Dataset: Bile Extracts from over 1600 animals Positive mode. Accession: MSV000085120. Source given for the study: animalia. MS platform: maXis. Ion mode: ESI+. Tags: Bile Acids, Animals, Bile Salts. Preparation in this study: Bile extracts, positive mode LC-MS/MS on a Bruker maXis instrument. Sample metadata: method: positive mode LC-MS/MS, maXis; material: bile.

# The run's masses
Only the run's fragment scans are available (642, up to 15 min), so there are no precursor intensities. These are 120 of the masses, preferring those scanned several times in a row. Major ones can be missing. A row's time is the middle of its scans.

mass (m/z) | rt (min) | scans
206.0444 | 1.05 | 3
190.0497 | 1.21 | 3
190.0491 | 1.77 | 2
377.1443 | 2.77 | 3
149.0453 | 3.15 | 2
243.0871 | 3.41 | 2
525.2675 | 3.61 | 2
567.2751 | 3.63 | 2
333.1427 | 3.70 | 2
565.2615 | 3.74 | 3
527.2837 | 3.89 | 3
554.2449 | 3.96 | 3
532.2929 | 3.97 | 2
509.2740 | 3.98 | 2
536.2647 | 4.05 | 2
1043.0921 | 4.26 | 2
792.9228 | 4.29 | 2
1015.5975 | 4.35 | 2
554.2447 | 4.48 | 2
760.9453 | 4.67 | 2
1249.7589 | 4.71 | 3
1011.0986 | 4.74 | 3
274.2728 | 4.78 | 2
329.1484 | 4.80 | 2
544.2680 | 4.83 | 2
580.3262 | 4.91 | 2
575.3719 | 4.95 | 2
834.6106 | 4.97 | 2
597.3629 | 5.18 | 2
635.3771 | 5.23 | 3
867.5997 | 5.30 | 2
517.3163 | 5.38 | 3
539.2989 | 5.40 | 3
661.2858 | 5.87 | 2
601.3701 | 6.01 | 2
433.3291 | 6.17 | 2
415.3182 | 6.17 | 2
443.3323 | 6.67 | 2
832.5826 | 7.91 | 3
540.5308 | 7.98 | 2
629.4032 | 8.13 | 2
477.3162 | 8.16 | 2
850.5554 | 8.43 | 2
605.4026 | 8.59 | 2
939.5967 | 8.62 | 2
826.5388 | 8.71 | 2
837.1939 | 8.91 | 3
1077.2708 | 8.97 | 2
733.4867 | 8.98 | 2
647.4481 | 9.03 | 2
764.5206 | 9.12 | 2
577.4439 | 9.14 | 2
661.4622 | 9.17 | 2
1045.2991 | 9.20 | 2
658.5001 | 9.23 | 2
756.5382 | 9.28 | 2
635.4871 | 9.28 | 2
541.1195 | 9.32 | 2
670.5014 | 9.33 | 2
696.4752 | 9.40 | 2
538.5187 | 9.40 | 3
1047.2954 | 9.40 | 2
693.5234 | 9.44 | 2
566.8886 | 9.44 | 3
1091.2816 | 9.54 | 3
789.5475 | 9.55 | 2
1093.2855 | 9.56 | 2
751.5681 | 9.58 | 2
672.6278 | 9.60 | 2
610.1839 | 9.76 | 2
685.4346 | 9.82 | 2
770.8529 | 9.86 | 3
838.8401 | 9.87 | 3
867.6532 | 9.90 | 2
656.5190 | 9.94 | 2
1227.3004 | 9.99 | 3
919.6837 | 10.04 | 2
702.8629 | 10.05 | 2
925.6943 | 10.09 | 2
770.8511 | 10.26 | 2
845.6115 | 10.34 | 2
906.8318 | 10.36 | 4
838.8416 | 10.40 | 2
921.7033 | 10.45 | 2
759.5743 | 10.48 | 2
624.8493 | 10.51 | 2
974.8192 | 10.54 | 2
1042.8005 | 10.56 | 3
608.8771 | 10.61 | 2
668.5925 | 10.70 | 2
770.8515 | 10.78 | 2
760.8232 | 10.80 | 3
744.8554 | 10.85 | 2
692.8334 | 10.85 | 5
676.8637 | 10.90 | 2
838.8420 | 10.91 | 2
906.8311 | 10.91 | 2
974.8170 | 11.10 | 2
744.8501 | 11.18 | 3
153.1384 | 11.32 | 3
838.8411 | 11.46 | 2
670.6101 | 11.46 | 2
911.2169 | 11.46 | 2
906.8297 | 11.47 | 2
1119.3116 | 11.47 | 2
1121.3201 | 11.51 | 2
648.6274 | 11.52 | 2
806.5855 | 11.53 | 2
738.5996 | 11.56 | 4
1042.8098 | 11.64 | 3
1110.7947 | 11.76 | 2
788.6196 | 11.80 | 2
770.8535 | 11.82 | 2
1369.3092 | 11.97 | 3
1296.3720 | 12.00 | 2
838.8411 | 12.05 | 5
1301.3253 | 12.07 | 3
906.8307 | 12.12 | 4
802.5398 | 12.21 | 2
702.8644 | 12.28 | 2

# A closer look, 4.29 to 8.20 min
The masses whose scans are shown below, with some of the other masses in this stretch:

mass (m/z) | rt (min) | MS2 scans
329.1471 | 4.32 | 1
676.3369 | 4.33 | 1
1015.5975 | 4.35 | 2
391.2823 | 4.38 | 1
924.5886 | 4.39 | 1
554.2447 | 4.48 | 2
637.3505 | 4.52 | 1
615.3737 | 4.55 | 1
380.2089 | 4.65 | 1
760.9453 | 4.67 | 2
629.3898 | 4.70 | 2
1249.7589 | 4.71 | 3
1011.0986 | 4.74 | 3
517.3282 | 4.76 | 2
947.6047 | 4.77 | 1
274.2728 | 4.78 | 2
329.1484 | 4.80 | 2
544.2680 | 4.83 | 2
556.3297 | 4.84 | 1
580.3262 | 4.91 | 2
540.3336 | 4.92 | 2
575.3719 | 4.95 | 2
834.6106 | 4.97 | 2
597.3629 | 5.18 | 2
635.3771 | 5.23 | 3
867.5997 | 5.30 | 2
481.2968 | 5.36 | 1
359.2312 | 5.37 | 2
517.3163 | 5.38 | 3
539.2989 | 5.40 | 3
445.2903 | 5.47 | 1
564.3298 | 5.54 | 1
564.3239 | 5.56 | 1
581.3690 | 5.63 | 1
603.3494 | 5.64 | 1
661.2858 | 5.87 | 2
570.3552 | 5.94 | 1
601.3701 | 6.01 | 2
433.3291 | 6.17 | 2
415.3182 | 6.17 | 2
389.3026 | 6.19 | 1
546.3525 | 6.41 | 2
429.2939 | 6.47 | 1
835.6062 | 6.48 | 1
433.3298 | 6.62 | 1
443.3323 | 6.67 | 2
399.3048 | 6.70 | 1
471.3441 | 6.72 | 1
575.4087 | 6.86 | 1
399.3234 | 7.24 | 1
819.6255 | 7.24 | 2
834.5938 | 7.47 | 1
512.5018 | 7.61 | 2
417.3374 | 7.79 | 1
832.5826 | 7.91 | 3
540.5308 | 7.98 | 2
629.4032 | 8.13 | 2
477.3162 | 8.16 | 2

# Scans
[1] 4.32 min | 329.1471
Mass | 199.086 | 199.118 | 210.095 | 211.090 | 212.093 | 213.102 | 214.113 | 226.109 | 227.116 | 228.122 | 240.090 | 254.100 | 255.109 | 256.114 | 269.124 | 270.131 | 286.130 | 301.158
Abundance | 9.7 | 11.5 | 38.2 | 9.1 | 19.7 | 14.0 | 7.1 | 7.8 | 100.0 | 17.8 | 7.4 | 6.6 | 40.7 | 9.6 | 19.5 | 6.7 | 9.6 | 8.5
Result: Losses from the precursor: C2H4O2 to 269.124. Tentative composition C18H21N2O4+. This scan alone may not settle the call. Estimated probability 0.73.

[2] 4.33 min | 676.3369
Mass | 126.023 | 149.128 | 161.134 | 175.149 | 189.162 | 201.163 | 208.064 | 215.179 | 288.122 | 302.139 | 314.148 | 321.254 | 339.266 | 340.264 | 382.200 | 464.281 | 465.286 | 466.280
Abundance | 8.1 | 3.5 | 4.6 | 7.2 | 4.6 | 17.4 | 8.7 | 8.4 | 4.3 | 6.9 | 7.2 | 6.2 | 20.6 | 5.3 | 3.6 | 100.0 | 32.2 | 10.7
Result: Assigned product ions: 339.266 C24H35O+, 201.163 C15H21+. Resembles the [M+H]+ spectrum of 23-carboxy-7-hydroxy-24-norcholan-3-yl b-D-glucopyranosiduronic acid (CC(CCC(=O)O)C1CCC2C3C(O)CC4CC(OC5OC(C(=O)O)C(O)C(O)C5O)CCC4(C)C3CCC12C, m/z 569.3320); the precursor differs by +C2H5NO2S. So [M+H]+ of C32H53NO12S. Probably taurine added as an amide; the site is not known. The formula is firmer than the structure.

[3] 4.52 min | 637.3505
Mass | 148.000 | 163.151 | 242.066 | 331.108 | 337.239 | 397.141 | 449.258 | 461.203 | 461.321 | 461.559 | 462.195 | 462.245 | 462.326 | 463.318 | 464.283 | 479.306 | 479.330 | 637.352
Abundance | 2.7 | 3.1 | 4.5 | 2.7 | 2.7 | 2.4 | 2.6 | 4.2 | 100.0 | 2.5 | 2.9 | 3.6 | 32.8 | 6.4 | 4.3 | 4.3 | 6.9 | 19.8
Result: Losses from the precursor: C6H8O6 to 461.321. Likely formula C32H54O11 ([M+Na]+, ion C32H54NaO11+). Estimated probability 0.82. Likely class: Steroids and steroid derivatives. Another ion of the same compound would help confirm this.

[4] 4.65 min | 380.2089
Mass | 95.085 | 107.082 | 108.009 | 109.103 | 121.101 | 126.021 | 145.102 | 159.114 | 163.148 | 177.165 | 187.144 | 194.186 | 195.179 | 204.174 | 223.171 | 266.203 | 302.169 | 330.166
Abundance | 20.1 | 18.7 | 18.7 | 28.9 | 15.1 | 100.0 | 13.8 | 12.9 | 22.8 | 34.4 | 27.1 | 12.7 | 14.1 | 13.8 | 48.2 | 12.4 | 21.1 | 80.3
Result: Assigned product ions: 177.165 C13H21+, 163.148 C12H19+, 126.021 C2H8NO3S+. Likely formula C17H33NO6S ([M+H]+, ion C17H34NO6S+).

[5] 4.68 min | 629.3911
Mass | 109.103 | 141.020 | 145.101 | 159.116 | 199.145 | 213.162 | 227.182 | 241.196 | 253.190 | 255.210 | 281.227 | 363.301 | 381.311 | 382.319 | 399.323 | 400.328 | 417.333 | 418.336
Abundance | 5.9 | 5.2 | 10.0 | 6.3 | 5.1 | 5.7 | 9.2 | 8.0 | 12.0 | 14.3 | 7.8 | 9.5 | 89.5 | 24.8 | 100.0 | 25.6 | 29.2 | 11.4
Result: Assigned product ions: 417.333 C27H45O3+, 399.323 C27H43O2+, 281.227 C21H29+, 255.210 C19H27+, 241.196 C18H25+, 145.101 C11H13+. Likely formula C33H56O11 ([M+H]+, ion C33H57O11+). Estimated probability 0.94. Likely class: Steroids and steroid derivatives.

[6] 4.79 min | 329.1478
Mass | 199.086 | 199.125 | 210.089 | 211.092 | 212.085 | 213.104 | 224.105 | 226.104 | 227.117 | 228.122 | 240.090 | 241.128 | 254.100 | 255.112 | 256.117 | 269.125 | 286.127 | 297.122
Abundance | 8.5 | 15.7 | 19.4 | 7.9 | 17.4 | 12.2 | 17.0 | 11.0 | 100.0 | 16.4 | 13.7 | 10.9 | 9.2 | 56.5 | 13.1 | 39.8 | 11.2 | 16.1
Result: Losses from the precursor: CH4O to 297.122, C2H4O2 to 269.125. Likely formula C18H20N2O4 ([M+H]+, ion C18H21N2O4+). Estimated probability 0.84.
Structure candidates for C18H20N2O4 [M+H]+, most likely first: C=CC1=C(C)C(=O)NC1=Cc1[nH]c(C=O)c(CCC(=O)OC)c1C 9% | C=CC1=C(C)C(=Cc2[nH]c(C=O)c(CCC(=O)OC)c2C)NC1=O 8% | CCC1=C2CCc3c([nH]c(C=O)c3CCC(=O)OC)C=C2NC1=O 5% | not listed 78%

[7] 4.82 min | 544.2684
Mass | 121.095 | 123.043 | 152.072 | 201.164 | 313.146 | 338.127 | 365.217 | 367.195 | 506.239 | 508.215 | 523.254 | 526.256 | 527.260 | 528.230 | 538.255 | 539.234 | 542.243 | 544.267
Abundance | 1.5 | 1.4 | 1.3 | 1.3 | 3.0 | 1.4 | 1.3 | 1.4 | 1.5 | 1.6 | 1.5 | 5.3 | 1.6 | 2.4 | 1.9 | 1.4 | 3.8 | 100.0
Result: The ion is best explained as C27H33F3N7O2+.

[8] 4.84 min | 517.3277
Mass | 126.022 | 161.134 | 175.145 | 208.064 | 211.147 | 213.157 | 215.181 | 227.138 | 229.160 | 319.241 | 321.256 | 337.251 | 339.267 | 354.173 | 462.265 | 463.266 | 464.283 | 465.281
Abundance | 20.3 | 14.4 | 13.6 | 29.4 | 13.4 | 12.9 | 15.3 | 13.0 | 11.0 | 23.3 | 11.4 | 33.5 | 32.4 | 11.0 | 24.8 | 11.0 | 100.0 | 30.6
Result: Tentatively Taurodeoxycholic acid, CC(CCC(=O)NCCS(=O)(=O)O)C1CCC2C3CCC4CC(O)CCC4(C)C3CC(O)C12C (C26H45NO6S, [M+NH4]+). Estimated probability 0.56.
Structure candidates for C26H45NO6S [M+NH4]+, most likely first: Taurodeoxycholic acid, CC(CCC(=O)NCCS(=O)(=O)O)C1CCC2C3CCC4CC(O)CCC4(C)C3CC(O)C12C 56% | CC(CCC(=O)NCCS(=O)(=O)O)C1CCC2C3C(O)CC4CCCCC4(C)C3CC(O)C12C 5% | CC(CCC(=O)NCCS(=O)(=O)O)C1CCC2C1C(C)CC1C2C(O)CC2CC(O)CCC21C 4% | not listed 35%

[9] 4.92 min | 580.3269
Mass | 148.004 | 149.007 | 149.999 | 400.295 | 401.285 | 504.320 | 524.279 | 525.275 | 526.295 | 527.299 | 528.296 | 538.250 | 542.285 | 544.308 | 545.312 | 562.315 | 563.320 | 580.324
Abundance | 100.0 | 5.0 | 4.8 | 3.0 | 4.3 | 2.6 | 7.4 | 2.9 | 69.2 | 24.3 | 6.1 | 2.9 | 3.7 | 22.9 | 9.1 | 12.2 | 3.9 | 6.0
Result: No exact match. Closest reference: a known compound, CC(CCC(O)C(C)C(=O)NCCS(=O)(=O)O)C1CCC2C3C(O)CC4CC(O)CCC4(C)C3CC(O)C12C ([M+Na]+ 596.3228), shifted by -15.9949 (-O). So [M+Na]+ of C29H51NO7S. Most simply one oxygen fewer (a deoxy form), position undetermined. The formula is firmer than the structure.

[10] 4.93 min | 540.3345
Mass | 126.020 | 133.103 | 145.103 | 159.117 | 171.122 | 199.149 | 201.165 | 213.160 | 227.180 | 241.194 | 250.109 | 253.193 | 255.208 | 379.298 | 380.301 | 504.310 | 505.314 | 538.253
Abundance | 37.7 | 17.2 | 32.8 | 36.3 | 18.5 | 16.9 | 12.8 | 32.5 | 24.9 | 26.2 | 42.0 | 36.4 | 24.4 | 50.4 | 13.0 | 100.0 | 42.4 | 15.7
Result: Ion formula C29H50NO6S+; adduct and structure open. Estimated probability 0.99. Likely class: Steroids and steroid derivatives.

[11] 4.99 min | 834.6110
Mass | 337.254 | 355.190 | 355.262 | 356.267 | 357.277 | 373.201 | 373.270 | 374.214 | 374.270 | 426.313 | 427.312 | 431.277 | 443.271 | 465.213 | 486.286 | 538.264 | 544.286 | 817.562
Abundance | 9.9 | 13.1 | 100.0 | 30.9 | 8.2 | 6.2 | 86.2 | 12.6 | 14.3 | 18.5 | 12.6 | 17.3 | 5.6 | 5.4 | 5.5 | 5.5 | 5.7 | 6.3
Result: Ion formula C48H84NO10+; adduct and structure open. Estimated probability 0.97. Likely class: Steroids and steroid derivatives.

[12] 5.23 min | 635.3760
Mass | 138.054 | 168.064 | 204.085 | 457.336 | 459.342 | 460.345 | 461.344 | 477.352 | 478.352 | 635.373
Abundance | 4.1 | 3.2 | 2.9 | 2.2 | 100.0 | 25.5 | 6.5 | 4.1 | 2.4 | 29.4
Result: Likely formula C33H56O10 ([M+Na]+, ion C33H56NaO10+). Estimated probability 0.91. Likely class: Steroids and steroid derivatives.
Structure candidates for C33H56O10 [M+Na]+, most likely first: cholestane-3,7,12,25-tetrol-3-glucuronide, CC(CCCC(C)(C)O)C1CCC2C3C(O)CC4CC(OC5OC(C(=O)O)C(O)C(O)C5O)CCC4(C)C3CC(O)C12C 17% | CC(C)CC(CC(C)C1CCC2C3C(O)CC4CC(O)CCC4(C)C3CC(O)C12C)OC1OC(C(=O)O)C(O)C(O)C1O 3% | not listed 80%

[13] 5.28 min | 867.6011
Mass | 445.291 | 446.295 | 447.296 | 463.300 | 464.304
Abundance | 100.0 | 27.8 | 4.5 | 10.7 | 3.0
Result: Ion formula C50H84NaO10+; adduct and structure open. Estimated probability 1.00. Likely class: Steroids and steroid derivatives.

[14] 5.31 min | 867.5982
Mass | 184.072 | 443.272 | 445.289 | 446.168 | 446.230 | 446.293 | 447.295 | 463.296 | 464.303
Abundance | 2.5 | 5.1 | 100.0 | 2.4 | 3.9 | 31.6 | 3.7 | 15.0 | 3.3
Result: Ion formula C50H84NaO10+; adduct and structure open. Estimated probability 1.00. Likely class: Steroids and steroid derivatives.

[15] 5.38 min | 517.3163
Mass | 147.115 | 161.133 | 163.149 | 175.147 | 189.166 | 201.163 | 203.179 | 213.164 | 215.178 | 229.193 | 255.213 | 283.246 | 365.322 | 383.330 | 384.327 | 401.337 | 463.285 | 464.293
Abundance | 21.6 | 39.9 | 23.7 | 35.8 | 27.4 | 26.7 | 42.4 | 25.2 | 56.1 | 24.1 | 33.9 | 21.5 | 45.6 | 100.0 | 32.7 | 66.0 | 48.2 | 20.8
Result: Level 3: related to the [M+H-H2O]+ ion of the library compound, CC(CCCC(C)(O)COS(=O)(=O)O)C1CCC2C3C(O)CC4CC(O)CCC4(C)C3CC(O)C12C, with +H2 (+2.0157 Da). That gives C27H49O7S+. The link is tentative.

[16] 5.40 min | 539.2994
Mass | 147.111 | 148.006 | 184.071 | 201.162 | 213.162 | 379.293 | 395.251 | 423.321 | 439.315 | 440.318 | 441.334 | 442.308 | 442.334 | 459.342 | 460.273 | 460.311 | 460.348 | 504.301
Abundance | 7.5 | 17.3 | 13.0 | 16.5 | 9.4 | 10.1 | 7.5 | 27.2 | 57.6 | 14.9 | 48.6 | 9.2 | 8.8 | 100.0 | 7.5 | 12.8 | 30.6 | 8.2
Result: Ion formula C27H48NaO7S+; adduct and structure open. Estimated probability 0.95. Likely class: Steroids and steroid derivatives.

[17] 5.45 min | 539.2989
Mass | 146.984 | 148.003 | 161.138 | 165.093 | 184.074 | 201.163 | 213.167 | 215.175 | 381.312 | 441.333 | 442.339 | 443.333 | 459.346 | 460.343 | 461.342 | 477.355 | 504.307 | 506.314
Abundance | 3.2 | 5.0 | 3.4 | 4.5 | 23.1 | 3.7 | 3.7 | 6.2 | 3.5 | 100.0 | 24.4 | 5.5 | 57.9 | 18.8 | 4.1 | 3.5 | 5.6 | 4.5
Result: Likely formula C27H48O7S ([M+Na]+, ion C27H48NaO7S+). Estimated probability 0.93. Likely class: Steroids and steroid derivatives.

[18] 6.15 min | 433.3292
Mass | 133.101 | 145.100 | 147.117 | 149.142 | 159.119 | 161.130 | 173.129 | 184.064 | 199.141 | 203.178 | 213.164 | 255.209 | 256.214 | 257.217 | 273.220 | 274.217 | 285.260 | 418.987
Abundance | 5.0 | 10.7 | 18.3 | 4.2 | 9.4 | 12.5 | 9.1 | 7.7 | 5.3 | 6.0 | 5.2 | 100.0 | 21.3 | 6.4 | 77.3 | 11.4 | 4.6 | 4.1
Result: Assigned product ions: 273.220 C19H29O+, 255.209 C19H27+. Tentative composition C27H45O4+. Estimated probability 0.68.

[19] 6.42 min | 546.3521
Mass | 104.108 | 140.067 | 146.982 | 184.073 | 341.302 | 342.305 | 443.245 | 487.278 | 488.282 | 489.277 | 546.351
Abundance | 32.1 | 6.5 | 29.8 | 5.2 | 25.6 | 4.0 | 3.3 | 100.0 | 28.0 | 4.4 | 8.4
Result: [M+Na]+ of LPC 18:0, C26H54NO7P; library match, given at the level the spectrum supports. (lysophosphatidylcholine)

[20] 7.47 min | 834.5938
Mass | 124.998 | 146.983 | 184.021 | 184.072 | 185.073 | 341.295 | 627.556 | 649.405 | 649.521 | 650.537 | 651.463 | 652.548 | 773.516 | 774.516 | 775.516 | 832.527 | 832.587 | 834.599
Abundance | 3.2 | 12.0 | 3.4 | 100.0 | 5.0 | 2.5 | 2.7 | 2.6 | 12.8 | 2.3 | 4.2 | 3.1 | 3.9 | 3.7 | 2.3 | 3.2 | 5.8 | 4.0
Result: Lipid PC 40:6 (C48H84NO8P, [M+H]+); chains and positions are not fixed. Estimated probability 0.91.

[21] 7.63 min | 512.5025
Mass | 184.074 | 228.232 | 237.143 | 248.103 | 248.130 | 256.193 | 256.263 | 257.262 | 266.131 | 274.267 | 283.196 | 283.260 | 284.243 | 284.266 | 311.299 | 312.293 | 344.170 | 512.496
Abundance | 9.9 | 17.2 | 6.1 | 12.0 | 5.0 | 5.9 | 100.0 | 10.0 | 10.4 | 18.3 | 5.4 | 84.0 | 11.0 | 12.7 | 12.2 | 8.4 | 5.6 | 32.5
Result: Ion formula C32H66NO3+; adduct and structure open. Estimated probability 0.94.

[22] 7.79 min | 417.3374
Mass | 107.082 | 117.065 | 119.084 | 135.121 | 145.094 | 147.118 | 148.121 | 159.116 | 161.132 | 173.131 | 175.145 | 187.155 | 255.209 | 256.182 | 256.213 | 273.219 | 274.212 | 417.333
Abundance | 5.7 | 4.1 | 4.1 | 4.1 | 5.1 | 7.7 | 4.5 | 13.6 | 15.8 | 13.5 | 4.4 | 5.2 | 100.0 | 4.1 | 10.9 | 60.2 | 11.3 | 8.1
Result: Peaks explained: 273.219 C19H29O+, 255.209 C19H27+. [M+H]+ of C27H44O3. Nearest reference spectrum Tigogenin, C1(C)CCC2(OC1)OC1CC3C4CCC5CC(O)CCC5(C)C4CCC3(C)C1C2C; the fit is partial, so an isomer is as likely. Compound class: Lipids and lipid-like molecules / Prenol lipids.

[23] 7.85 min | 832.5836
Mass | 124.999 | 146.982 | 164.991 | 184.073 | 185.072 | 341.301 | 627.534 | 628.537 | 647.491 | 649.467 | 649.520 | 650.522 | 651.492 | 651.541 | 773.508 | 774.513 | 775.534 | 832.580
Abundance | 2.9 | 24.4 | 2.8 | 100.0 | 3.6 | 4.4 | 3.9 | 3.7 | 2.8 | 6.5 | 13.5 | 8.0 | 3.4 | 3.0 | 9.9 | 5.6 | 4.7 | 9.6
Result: Tentative composition C46H84NNaO8P+. Estimated probability 0.61. Likely class: Glycerophospholipids.

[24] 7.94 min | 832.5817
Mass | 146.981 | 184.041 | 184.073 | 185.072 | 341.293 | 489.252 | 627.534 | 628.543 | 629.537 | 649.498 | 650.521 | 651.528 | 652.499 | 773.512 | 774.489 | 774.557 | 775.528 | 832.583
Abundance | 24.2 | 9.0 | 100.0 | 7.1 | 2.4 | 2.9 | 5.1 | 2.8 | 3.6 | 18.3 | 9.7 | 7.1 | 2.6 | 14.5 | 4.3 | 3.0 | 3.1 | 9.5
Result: Losses from the precursor: C3H9N to 773.512. A weak lead: PC 40:7, C48H82NO8P, [M+H]+. Estimated probability 0.69.

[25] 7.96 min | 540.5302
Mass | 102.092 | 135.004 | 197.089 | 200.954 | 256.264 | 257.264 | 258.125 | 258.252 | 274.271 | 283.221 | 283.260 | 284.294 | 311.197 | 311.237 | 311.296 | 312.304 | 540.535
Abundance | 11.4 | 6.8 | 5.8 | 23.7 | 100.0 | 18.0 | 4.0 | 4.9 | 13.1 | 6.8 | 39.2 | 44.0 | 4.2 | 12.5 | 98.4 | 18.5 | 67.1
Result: Peaks explained: 311.296 C20H39O2+, 256.264 C16H34NO+. Ion formula C34H70NO3+; adduct and structure open. Estimated probability 0.99.

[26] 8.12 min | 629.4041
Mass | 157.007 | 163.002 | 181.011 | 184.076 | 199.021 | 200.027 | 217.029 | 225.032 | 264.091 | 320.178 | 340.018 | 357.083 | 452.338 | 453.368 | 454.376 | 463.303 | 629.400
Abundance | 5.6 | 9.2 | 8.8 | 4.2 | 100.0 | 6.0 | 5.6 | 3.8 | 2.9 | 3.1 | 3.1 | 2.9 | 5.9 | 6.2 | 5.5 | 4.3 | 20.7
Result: Likely formula C35H58O8 ([M+Na]+, ion C35H58NaO8+). Estimated probability 0.91.
Structure candidates for C35H58O8 [M+Na]+, most likely first: Cc1c(C)c2c(c(C)c1OC1OC(C(=O)O)C(O)C(O)C1O)CCC(C)(CCCC(C)CCCC(C)CCCC(C)C)O2 (in silico) 14% | not listed 86%

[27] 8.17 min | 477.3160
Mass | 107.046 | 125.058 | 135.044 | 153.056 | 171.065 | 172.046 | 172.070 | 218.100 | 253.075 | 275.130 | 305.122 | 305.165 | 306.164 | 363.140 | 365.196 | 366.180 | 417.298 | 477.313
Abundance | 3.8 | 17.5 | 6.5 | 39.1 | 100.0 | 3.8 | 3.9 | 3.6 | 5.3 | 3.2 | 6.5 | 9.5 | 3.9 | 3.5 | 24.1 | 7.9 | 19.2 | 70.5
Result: Losses from the precursor: C2H4O2 to 417.298. Likely formula C26H46O6 ([M+Na]+, ion C26H46NaO6+). Estimated probability 0.87.
Structure candidates for C26H46O6 [M+Na]+, most likely first: CCCCC(CC)COC(=O)C1CCC(OC(C)=O)CC1C(=O)OCC(CC)CCCC (in silico) 6% | CCCCC(CC)COC(=O)C1CC(OC(C)=O)CC(C(=O)OCC(CC)CCCC)C1 (in silico) 4% | not listed 90%

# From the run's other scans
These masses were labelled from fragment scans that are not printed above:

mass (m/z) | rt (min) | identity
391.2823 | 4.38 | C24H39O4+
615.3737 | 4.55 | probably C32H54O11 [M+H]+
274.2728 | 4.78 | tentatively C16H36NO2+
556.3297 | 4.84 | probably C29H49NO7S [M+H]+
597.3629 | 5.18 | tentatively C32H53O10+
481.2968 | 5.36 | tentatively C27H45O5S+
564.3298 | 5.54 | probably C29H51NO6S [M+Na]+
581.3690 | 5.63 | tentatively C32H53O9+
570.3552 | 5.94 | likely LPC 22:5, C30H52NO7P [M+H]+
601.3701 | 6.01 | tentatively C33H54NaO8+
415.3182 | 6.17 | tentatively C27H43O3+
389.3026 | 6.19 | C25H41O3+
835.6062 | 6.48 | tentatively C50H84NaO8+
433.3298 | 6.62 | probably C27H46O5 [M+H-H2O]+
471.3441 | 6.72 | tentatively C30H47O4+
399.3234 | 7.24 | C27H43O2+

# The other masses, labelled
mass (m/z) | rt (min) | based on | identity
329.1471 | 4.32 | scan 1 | tentatively C18H21N2O4+
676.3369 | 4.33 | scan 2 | probably C32H53NO12S [M+H]+
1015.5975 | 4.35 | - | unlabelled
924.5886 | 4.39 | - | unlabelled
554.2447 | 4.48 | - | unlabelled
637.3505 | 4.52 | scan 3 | probably C32H54O11 [M+Na]+
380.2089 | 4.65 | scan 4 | probably C17H33NO6S [M+H]+
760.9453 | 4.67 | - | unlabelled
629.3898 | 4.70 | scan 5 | probably C33H56O11 [M+H]+
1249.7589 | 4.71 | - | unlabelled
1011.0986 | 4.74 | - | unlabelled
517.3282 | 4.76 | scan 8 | tentatively Taurodeoxycholic acid, C26H45NO6S [M+NH4]+
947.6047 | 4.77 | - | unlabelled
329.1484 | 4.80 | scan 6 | probably C18H20N2O4 [M+H]+
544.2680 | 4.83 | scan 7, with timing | C27H33F3N7O2+, though it may just be [M+2Na-H]+ of the molecule that gives 517.3282 (tentatively Taurodeoxycholic acid)
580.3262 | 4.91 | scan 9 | probably C29H51NO7S [M+Na]+
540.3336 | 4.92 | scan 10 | C29H50NO6S+
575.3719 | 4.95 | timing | probably [M+NH4]+ of the molecule that gives 580.3262 (C29H51NO7S)
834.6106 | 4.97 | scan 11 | C48H84NO10+
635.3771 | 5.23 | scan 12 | probably C33H56O10 [M+Na]+
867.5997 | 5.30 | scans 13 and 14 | C50H84NaO10+
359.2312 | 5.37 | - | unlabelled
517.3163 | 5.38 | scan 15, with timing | probably [M+H]+ of the molecule that gives 539.2989 (C27H48O7S)
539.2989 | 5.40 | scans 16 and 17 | probably C27H48O7S [M+Na]+
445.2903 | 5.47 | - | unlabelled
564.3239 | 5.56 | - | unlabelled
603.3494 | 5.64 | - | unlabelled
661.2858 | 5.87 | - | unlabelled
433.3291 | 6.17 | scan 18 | tentatively C27H45O4+
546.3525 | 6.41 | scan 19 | putatively LPC 18:0, C26H54NO7P [M+Na]+
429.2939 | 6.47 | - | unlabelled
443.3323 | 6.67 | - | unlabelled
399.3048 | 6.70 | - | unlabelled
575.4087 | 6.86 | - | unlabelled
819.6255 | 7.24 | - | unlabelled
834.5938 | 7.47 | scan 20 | PC 40:6, C48H84NO8P [M+H]+
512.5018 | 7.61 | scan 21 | C32H66NO3+
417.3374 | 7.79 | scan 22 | tentatively Tigogenin or an isomer, C27H44O3 [M+H]+
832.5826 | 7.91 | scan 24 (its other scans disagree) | tentatively PC 40:7, C48H82NO8P [M+H]+
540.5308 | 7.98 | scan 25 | C34H70NO3+
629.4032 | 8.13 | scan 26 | probably C35H58O8 [M+Na]+
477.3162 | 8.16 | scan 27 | probably C26H46O6 [M+Na]+

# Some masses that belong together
- At 4.91 min, 2 masses probably come from one molecule, C29H51NO7S: 580.3262 [M+Na]+ and 575.3719 [M+NH4]+.
- At 5.40 min, 2 masses probably come from one molecule, C27H48O7S: 539.2989 [M+Na]+ and 517.3163 [M+H]+.